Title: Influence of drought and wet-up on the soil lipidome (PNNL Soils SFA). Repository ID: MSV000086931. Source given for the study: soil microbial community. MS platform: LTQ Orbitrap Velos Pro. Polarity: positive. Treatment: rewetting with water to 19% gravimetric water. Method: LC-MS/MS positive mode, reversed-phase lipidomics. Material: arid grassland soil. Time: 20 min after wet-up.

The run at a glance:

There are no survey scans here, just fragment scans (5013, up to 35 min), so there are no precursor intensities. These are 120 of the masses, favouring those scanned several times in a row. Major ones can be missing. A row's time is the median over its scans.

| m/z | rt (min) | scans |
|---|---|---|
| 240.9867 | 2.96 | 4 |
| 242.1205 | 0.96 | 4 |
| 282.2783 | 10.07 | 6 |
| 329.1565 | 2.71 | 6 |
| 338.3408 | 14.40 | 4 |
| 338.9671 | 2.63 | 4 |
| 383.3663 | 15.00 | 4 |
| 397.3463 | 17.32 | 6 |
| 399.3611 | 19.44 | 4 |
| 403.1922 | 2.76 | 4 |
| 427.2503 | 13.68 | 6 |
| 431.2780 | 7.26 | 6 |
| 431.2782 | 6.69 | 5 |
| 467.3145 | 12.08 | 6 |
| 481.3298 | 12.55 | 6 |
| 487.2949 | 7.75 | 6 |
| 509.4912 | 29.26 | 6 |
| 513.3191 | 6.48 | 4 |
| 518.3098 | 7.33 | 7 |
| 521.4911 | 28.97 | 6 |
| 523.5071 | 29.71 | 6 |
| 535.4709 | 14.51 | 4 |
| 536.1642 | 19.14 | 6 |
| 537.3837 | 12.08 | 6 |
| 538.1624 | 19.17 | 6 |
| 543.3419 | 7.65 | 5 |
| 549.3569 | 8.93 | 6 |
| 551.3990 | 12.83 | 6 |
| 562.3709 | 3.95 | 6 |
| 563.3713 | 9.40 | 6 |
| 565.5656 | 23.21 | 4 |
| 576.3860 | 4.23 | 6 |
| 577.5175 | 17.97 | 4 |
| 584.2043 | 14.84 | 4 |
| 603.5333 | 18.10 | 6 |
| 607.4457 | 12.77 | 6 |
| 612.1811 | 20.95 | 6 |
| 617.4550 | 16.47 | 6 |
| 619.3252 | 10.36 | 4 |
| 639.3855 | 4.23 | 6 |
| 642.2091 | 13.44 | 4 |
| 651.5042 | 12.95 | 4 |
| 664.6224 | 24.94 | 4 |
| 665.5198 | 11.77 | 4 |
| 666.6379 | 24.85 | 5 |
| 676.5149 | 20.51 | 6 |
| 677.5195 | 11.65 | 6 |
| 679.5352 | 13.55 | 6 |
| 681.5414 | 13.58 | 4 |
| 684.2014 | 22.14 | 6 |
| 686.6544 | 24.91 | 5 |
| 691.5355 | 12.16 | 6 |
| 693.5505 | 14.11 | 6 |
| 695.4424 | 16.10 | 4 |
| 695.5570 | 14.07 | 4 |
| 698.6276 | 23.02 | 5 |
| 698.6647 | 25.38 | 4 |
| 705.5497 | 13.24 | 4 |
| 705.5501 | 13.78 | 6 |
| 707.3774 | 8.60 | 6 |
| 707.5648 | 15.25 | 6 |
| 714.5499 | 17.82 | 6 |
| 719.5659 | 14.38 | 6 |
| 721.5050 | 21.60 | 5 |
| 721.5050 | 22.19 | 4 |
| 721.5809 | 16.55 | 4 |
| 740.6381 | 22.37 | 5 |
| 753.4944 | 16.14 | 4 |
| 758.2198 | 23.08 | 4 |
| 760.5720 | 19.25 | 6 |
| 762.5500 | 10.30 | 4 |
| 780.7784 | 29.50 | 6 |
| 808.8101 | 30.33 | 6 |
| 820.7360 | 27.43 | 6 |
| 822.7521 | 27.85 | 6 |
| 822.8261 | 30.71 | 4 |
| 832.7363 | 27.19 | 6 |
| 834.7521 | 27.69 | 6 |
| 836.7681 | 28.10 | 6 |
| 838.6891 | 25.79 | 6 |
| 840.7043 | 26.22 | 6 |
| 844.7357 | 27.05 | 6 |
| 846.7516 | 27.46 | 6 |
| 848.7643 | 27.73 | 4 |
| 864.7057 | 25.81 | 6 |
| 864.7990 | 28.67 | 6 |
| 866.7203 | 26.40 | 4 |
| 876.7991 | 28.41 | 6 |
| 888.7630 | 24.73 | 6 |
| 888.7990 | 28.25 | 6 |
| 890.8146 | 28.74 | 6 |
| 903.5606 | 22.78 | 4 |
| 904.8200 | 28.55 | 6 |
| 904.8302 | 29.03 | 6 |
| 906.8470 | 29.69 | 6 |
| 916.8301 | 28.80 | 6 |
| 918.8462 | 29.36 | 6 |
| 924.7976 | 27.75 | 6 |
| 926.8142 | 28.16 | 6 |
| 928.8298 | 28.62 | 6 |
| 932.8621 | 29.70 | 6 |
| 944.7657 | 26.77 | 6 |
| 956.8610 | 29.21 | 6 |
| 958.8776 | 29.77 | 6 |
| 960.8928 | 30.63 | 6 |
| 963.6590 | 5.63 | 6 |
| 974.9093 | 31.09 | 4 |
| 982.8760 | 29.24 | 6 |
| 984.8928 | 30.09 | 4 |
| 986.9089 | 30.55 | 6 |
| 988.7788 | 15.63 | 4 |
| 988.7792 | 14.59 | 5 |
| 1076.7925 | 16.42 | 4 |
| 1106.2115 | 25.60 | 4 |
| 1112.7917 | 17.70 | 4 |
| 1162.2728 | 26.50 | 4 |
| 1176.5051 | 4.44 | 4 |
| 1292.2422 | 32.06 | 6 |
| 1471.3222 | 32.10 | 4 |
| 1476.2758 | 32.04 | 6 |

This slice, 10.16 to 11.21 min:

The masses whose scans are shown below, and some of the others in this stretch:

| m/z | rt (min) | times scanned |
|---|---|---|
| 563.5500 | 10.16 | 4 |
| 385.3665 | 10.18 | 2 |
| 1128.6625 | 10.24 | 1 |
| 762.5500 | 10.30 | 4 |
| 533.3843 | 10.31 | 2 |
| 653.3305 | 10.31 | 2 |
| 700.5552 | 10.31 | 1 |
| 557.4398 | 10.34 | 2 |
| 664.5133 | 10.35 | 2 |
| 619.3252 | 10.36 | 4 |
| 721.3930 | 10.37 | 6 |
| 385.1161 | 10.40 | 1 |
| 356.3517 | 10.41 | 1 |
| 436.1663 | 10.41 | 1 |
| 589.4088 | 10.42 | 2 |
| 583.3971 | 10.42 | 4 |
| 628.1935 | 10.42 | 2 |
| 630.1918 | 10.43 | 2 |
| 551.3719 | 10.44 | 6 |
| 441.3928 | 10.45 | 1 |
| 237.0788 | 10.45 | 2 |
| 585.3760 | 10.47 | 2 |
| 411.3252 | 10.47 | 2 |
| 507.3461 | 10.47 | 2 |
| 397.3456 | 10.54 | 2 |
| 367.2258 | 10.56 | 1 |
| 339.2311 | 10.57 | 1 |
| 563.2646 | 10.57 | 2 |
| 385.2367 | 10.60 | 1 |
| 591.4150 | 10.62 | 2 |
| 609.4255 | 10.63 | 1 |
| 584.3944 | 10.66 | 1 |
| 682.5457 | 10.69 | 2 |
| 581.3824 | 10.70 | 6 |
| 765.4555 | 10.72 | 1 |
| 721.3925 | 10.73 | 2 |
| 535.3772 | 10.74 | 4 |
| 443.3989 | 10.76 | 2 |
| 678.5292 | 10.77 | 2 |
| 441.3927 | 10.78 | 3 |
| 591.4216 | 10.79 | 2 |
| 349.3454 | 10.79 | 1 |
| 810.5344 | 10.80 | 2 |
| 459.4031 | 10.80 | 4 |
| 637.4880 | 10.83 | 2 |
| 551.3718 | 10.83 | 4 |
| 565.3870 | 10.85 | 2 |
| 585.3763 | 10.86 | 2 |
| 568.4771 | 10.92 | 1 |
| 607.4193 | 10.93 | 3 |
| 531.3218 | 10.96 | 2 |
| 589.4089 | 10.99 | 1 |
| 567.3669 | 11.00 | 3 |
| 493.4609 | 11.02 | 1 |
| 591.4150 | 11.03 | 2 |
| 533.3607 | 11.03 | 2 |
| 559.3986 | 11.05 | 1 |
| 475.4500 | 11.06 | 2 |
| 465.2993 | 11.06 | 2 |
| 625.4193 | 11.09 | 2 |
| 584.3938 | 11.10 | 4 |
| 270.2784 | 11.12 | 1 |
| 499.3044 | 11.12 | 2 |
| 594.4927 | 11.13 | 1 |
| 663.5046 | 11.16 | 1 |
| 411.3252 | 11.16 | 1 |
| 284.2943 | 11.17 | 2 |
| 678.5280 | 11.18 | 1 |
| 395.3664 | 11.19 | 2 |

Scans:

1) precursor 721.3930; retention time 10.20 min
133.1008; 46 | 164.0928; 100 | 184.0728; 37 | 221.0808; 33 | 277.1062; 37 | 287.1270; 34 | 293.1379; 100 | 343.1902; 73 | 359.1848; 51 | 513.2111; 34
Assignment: Small ions: 133.1008 C10H13+.

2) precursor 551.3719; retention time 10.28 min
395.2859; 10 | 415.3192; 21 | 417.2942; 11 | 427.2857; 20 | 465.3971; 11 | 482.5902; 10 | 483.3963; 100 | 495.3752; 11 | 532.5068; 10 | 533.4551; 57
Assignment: Ion formula probably C35H51O5+. A better scan would help confirm this. Some main peaks are unassigned, so the spectrum may be mixed.

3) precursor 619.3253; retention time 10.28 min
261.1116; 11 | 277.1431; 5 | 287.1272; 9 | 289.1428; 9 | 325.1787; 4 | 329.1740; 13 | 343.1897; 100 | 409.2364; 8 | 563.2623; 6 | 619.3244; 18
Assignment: Formula candidates: C37H47O8+, score 0.60. The first would be C37H46O8 as [M+H]+. Under C37H47O8+: fragment formulas: 563.2623 C33H39O8+, 409.2364 C26H33O4+, 343.1897 C21H27O4+, 329.1740 C20H25O4+, 325.1787 C21H25O3+, 289.1428 C17H21O4+, 287.1272 C17H19O4+, 277.1431 C16H21O4+, 261.1116 C15H17O4+.

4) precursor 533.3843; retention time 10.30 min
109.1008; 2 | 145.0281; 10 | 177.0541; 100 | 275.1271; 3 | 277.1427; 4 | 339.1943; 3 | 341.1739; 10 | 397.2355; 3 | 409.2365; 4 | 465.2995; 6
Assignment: Formula candidates: C32H53O6+, score 0.10.

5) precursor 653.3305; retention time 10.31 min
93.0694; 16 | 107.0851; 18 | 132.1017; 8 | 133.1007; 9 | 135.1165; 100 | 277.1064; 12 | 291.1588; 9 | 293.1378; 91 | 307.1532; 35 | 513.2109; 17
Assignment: Formula candidates: C37H49O10+, score 0.83; C25H53N2O17+, score 0.10. The first would be C37H48O10 as [M+H]+. Under C37H49O10+: fragments: 513.2109 C28H33O9+, 307.1532 C17H23O5+, 293.1378 C16H21O5+, 291.1588 C17H23O4+, 277.1064 C15H17O5+, 135.1165 C10H15+, 133.1007 C10H13+, 107.0851 C8H11+, 93.0694 C7H9+.

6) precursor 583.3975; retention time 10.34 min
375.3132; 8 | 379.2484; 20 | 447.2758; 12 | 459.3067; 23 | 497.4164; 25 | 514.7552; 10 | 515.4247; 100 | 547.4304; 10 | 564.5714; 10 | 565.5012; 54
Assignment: The ion is C36H55O6+. A better scan would help confirm this. Some main peaks are unassigned, so the spectrum may be mixed.

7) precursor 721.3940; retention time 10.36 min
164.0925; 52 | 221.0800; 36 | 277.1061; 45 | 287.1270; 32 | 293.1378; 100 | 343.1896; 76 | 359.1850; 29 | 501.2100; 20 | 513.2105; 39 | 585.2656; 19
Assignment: Small ions: 164.0925 C7H10N5+.

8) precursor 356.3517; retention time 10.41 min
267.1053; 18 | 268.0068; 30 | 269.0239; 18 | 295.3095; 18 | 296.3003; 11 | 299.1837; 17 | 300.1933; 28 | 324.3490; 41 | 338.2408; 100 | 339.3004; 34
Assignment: Ion formula probably C22H46NO2+.

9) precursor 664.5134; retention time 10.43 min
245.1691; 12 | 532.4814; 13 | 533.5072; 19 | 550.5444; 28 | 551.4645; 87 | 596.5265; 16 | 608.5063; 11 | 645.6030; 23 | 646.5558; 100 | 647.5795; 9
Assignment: Ion formula probably C39H70NO7+. A better scan would help confirm this.

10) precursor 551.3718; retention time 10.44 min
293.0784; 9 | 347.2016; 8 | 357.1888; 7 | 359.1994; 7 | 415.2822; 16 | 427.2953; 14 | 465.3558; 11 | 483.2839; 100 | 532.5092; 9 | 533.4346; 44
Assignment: Ion formula probably C35H51O5+. A better scan would help confirm this. Some main peaks are unassigned, so the spectrum may be mixed.

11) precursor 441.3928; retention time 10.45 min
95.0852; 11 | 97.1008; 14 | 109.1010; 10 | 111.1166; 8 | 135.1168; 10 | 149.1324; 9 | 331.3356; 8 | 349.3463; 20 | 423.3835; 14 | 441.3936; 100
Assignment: Tentatively the lipid MG 24:1 (C27H52O4, [M+H]+).
Peak assignments: m/z 95.0852 C7H11+; m/z 97.1008 C7H13+; m/z 109.1010 C8H13+; m/z 111.1166 C8H15+; m/z 135.1168 C10H15+; m/z 149.1324 C11H17+; m/z 331.3356 C24H43+; m/z 349.3463 C24H45O+ (loss of C3H8O3); m/z 423.3835 C27H51O3+ (loss of H2O); m/z 441.3936 C27H53O4+ (precursor)

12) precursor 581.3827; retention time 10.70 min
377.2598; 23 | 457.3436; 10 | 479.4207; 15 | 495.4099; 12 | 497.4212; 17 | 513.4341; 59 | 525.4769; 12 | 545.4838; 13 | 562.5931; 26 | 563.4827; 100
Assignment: Ion formula probably C36H53O6+. A better scan would help confirm this. Some main peaks are unassigned, so the spectrum may be mixed.

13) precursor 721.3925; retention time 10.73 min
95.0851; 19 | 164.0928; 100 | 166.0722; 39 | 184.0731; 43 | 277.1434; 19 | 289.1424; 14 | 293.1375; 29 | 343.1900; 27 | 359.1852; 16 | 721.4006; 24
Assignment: Small ions: 164.0928 C7H10N5+, 95.0851 C7H11+.

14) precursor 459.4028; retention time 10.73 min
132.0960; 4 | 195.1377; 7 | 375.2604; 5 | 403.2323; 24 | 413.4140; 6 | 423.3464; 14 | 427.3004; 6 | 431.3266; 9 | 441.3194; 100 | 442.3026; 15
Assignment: Ion formula probably C27H55O5+. A better scan would help confirm this. Some main peaks are unassigned, so the spectrum may be mixed.

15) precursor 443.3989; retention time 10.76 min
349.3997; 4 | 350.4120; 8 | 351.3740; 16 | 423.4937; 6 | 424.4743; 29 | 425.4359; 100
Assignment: Ion formula probably C27H53O4+. The selected precursor is its M+2 isotope peak.

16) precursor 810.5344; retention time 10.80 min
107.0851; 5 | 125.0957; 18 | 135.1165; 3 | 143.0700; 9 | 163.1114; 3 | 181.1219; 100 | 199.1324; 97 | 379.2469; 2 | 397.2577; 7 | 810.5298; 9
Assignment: [M+NH4]+ of C44H72O12; a weak lead is CCC1CC2CCC(O2)C(C)C(=O)OC(C(C)C)CC2CCC(O2)C(C)C(=O)OC(CC)CC2CCC(O2)C(C)C(=O)OC(C)CC2CCC(O2)C(C)C(=O)O1 or something close to it.
Peak assignments: m/z 107.0851 C8H11+; m/z 125.0957 C8H13O+; m/z 143.0700 C7H11O3+; m/z 181.1219 C11H17O2+; m/z 199.1324 C11H19O3+; m/z 397.2577 C22H37O6+; m/z 810.5298 C44H76NO12+ (precursor)

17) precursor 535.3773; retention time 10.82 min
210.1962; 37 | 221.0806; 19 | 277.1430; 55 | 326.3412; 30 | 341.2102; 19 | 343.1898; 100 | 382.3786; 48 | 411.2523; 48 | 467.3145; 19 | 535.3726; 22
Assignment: Ion formula probably C35H51O4+. A better scan would help confirm this.
Peak assignments: m/z 221.0806 C12H13O4+; m/z 277.1430 C16H21O4+; m/z 341.2102 C22H29O3+; m/z 343.1898 C21H27O4+; m/z 411.2523 C26H35O4+; m/z 467.3145 C30H43O4+ (loss of C5H8); m/z 535.3726 C35H51O4+ (precursor)

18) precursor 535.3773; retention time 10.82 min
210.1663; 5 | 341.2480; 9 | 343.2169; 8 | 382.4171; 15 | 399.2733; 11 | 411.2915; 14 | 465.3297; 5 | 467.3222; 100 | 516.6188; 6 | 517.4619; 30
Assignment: Ion formula probably C35H51O4+. A better scan would help confirm this. Some main peaks are unassigned, so the spectrum may be mixed.

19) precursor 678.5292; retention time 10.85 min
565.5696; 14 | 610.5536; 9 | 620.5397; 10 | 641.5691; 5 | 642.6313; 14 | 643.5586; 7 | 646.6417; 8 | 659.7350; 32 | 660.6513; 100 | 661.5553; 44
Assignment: Likely inorganic or metal-containing ion.

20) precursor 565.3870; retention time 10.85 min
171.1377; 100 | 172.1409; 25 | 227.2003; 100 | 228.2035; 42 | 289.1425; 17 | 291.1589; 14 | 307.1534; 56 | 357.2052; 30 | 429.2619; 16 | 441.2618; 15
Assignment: Ion formula probably C36H53O5+.
Peak assignments: m/z 171.1377 C10H19O2+; m/z 227.2003 C14H27O2+; m/z 289.1425 C17H21O4+; m/z 291.1589 C17H23O4+; m/z 307.1534 C17H23O5+; m/z 357.2052 C22H29O4+; m/z 429.2619 C26H37O5+; m/z 441.2618 C27H37O5+

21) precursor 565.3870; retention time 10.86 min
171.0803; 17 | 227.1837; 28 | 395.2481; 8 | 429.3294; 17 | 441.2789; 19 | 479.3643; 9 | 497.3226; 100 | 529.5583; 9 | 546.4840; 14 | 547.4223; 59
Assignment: Ion formula probably C36H53O5+. A better scan would help confirm this. Some main peaks are unassigned, so the spectrum may be mixed.

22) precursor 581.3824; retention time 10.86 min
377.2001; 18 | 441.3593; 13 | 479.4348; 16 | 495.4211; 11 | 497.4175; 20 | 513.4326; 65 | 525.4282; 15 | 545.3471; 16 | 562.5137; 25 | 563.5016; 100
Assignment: Ion formula probably C36H53O6+. A better scan would help confirm this. Some main peaks are unassigned, so the spectrum may be mixed.

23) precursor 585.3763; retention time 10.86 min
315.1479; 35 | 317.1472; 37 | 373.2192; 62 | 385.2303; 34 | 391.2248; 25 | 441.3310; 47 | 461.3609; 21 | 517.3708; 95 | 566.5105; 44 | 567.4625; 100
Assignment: Ion formula probably C35H53O7+. A better scan would help confirm this. Some main peaks are unassigned, so the spectrum may be mixed.

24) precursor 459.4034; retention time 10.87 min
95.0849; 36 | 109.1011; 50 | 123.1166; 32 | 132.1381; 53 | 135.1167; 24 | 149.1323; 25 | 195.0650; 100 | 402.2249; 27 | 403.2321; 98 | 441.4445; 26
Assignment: Ion formula probably C27H55O5+. A better scan would help confirm this.

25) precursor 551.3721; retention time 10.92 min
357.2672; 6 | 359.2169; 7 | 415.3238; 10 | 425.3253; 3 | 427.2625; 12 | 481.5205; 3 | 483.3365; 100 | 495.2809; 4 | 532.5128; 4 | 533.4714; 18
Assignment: Ion formula probably C35H51O5+. A better scan would help confirm this. Some main peaks are unassigned, so the spectrum may be mixed.

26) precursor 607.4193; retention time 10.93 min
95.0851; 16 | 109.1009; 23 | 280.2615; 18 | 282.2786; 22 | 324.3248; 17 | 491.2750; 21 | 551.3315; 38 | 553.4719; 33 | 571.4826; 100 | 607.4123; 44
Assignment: Ion formula probably C35H59O8+. A better scan would help confirm this.

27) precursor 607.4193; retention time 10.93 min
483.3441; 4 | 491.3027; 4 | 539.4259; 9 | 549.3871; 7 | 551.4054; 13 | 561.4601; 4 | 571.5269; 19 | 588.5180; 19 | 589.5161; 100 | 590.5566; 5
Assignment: Ion formula probably C35H59O8+. A better scan would help confirm this. Some main peaks are unassigned, so the spectrum may be mixed.

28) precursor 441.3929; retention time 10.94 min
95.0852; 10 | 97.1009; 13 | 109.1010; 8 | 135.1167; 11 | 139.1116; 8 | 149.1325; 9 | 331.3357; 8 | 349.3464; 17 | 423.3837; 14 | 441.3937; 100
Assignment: Tentatively the lipid MG 24:1 (C27H52O4, [M+H]+).
Peak assignments: m/z 95.0852 C7H11+; m/z 97.1009 C7H13+; m/z 109.1010 C8H13+; m/z 135.1167 C10H15+; m/z 139.1116 C9H15O+; m/z 149.1325 C11H17+; m/z 331.3357 C24H43+; m/z 349.3464 C24H45O+ (loss of C3H8O3); m/z 423.3837 C27H51O3+ (loss of H2O); m/z 441.3937 C27H53O4+ (precursor)

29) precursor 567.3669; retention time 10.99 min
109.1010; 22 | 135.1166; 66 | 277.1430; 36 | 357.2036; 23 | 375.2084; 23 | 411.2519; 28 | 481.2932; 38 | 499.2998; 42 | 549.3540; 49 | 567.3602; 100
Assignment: Small ions: 135.1166 C10H15+, 109.1010 C8H13+.

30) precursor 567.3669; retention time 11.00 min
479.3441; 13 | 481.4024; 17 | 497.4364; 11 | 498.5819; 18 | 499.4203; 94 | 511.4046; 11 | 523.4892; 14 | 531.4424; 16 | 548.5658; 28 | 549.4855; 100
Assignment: Ion formula probably C35H51O6+. A better scan would help confirm this. Some main peaks are unassigned, so the spectrum may be mixed.

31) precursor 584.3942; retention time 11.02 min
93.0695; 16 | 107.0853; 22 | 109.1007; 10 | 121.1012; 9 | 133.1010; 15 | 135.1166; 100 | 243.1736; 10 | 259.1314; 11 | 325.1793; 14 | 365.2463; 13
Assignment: Small ions: 135.1166 C10H15+, 133.1010 C10H13+, 121.1012 C9H13+, 109.1007 C8H13+, 107.0853 C8H11+, 93.0695 C7H9+. Formula candidates: C35H54NO6+, score 0.45.

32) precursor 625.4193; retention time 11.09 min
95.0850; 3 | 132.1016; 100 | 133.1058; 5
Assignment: Ion formula probably C37H57N2O6+. Likely class: Steroids and steroid derivatives.
Peak assignments: m/z 132.1016 C6H14NO2+

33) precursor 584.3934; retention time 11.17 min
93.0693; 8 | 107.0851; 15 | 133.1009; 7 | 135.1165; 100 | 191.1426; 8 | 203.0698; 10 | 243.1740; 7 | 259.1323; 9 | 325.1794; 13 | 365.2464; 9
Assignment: Formula candidates: C35H54NO6+, score 0.74. Under C35H54NO6+: assigned product ions: 365.2464 C25H33O2+, 325.1794 C21H25O3+, 259.1323 C16H19O3+, 243.1740 C17H23O+, 203.0698 C12H11O3+, 191.1426 C13H19O+, 135.1165 C10H15+, 133.1009 C10H13+, 107.0851 C8H11+, 93.0693 C7H9+.

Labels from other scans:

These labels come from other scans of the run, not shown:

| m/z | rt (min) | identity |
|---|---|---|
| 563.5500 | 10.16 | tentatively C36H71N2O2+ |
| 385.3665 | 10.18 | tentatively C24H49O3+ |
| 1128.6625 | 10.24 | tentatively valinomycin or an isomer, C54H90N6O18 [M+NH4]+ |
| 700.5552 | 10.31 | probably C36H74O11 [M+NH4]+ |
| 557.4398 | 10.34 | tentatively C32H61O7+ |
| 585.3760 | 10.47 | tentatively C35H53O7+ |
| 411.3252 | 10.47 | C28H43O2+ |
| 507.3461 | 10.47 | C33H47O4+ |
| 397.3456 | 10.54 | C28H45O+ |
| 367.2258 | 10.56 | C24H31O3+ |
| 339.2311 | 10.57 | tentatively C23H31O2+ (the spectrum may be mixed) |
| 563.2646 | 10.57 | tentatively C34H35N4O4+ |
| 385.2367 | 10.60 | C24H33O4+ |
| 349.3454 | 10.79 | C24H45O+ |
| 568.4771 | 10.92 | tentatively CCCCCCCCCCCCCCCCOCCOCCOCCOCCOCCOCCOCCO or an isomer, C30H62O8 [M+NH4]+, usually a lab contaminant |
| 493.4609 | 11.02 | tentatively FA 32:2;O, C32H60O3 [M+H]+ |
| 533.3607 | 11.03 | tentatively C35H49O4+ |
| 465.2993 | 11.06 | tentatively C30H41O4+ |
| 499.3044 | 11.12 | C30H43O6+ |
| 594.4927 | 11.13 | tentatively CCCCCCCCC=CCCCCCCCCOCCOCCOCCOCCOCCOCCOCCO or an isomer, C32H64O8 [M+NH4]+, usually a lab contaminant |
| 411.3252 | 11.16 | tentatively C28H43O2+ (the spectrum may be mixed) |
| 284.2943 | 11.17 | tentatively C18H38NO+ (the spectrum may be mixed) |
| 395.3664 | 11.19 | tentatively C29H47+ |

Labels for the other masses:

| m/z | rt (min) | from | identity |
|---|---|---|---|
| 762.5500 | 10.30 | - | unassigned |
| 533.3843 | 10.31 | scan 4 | unassigned |
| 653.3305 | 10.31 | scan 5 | unassigned |
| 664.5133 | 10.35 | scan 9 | tentatively C39H70NO7+ |
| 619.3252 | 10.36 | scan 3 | unassigned |
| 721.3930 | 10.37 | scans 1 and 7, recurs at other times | unassigned (perhaps background, or a peak's tail) |
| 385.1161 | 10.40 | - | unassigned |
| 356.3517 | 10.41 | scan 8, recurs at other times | tentatively C22H46NO2+ (perhaps background, or a peak's tail) |
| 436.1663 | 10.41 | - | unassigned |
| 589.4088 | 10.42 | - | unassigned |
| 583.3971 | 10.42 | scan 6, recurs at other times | probably C36H55O6+ (the spectrum may be mixed) (perhaps background, or a peak's tail) |
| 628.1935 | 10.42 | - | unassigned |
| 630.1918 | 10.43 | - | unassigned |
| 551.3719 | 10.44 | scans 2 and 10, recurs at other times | tentatively C35H51O5+ (the spectrum may be mixed) (perhaps background, or a peak's tail) |
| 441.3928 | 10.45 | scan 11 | tentatively MG 24:1, C27H52O4 [M+H]+ |
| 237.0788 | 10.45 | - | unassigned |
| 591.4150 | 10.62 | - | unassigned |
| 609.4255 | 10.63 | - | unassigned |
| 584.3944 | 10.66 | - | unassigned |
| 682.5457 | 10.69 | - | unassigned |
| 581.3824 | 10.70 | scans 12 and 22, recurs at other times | tentatively C36H53O6+ (the spectrum may be mixed) (perhaps background, or a peak's tail) |
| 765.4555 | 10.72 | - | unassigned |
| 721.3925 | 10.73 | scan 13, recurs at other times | unassigned (perhaps background, or a peak's tail) |
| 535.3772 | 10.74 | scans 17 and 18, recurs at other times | tentatively C35H51O4+ (perhaps background, or a peak's tail) |
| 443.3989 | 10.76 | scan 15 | perhaps an isotope peak of C27H53O4+ |
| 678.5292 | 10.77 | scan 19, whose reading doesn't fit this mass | unassigned |
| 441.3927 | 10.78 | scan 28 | tentatively MG 24:1, C27H52O4 [M+H]+ |
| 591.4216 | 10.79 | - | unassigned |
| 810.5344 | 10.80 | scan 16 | tentatively CCC1CC2CCC(O2)C(C)C(=O)OC(C(C)C)CC2CCC(O2)C(C)C(=O)OC(CC)CC2CCC(O2)C(C)C(=O)OC(C)CC2CCC(O2)C(C)C(=O)O1 or an isomer, C44H72O12 [M+NH4]+ |
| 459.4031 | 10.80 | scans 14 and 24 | tentatively C27H55O5+ (the spectrum may be mixed) |
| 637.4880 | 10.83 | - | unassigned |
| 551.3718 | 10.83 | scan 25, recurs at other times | tentatively C35H51O5+ (the spectrum may be mixed) (perhaps background, or a peak's tail) |
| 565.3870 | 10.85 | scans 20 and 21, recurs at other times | tentatively C36H53O5+ (perhaps background, or a peak's tail) |
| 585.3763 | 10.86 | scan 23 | tentatively C35H53O7+ (the spectrum may be mixed) |
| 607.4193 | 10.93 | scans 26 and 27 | tentatively C35H59O8+ |
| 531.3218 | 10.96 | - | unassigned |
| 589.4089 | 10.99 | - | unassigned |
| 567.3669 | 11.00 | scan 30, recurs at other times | tentatively C35H51O6+ (the spectrum may be mixed) (perhaps background, or a peak's tail) |
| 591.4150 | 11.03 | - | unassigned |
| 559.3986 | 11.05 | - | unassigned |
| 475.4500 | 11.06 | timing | probably [M+H-H2O]+ of the molecule that gives 493.4609 (tentatively FA 32:2;O) |
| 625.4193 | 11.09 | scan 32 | tentatively C37H57N2O6+ |
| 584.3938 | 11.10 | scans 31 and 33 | unassigned |
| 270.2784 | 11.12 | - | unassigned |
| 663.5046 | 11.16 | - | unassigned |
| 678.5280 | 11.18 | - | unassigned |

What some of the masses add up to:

- At 11.02 min, 2 masses probably come from one molecule, tentatively FA 32:2;O (C32H60O3): 493.4609 [M+H]+ and 475.4500 [M+H-H2O]+.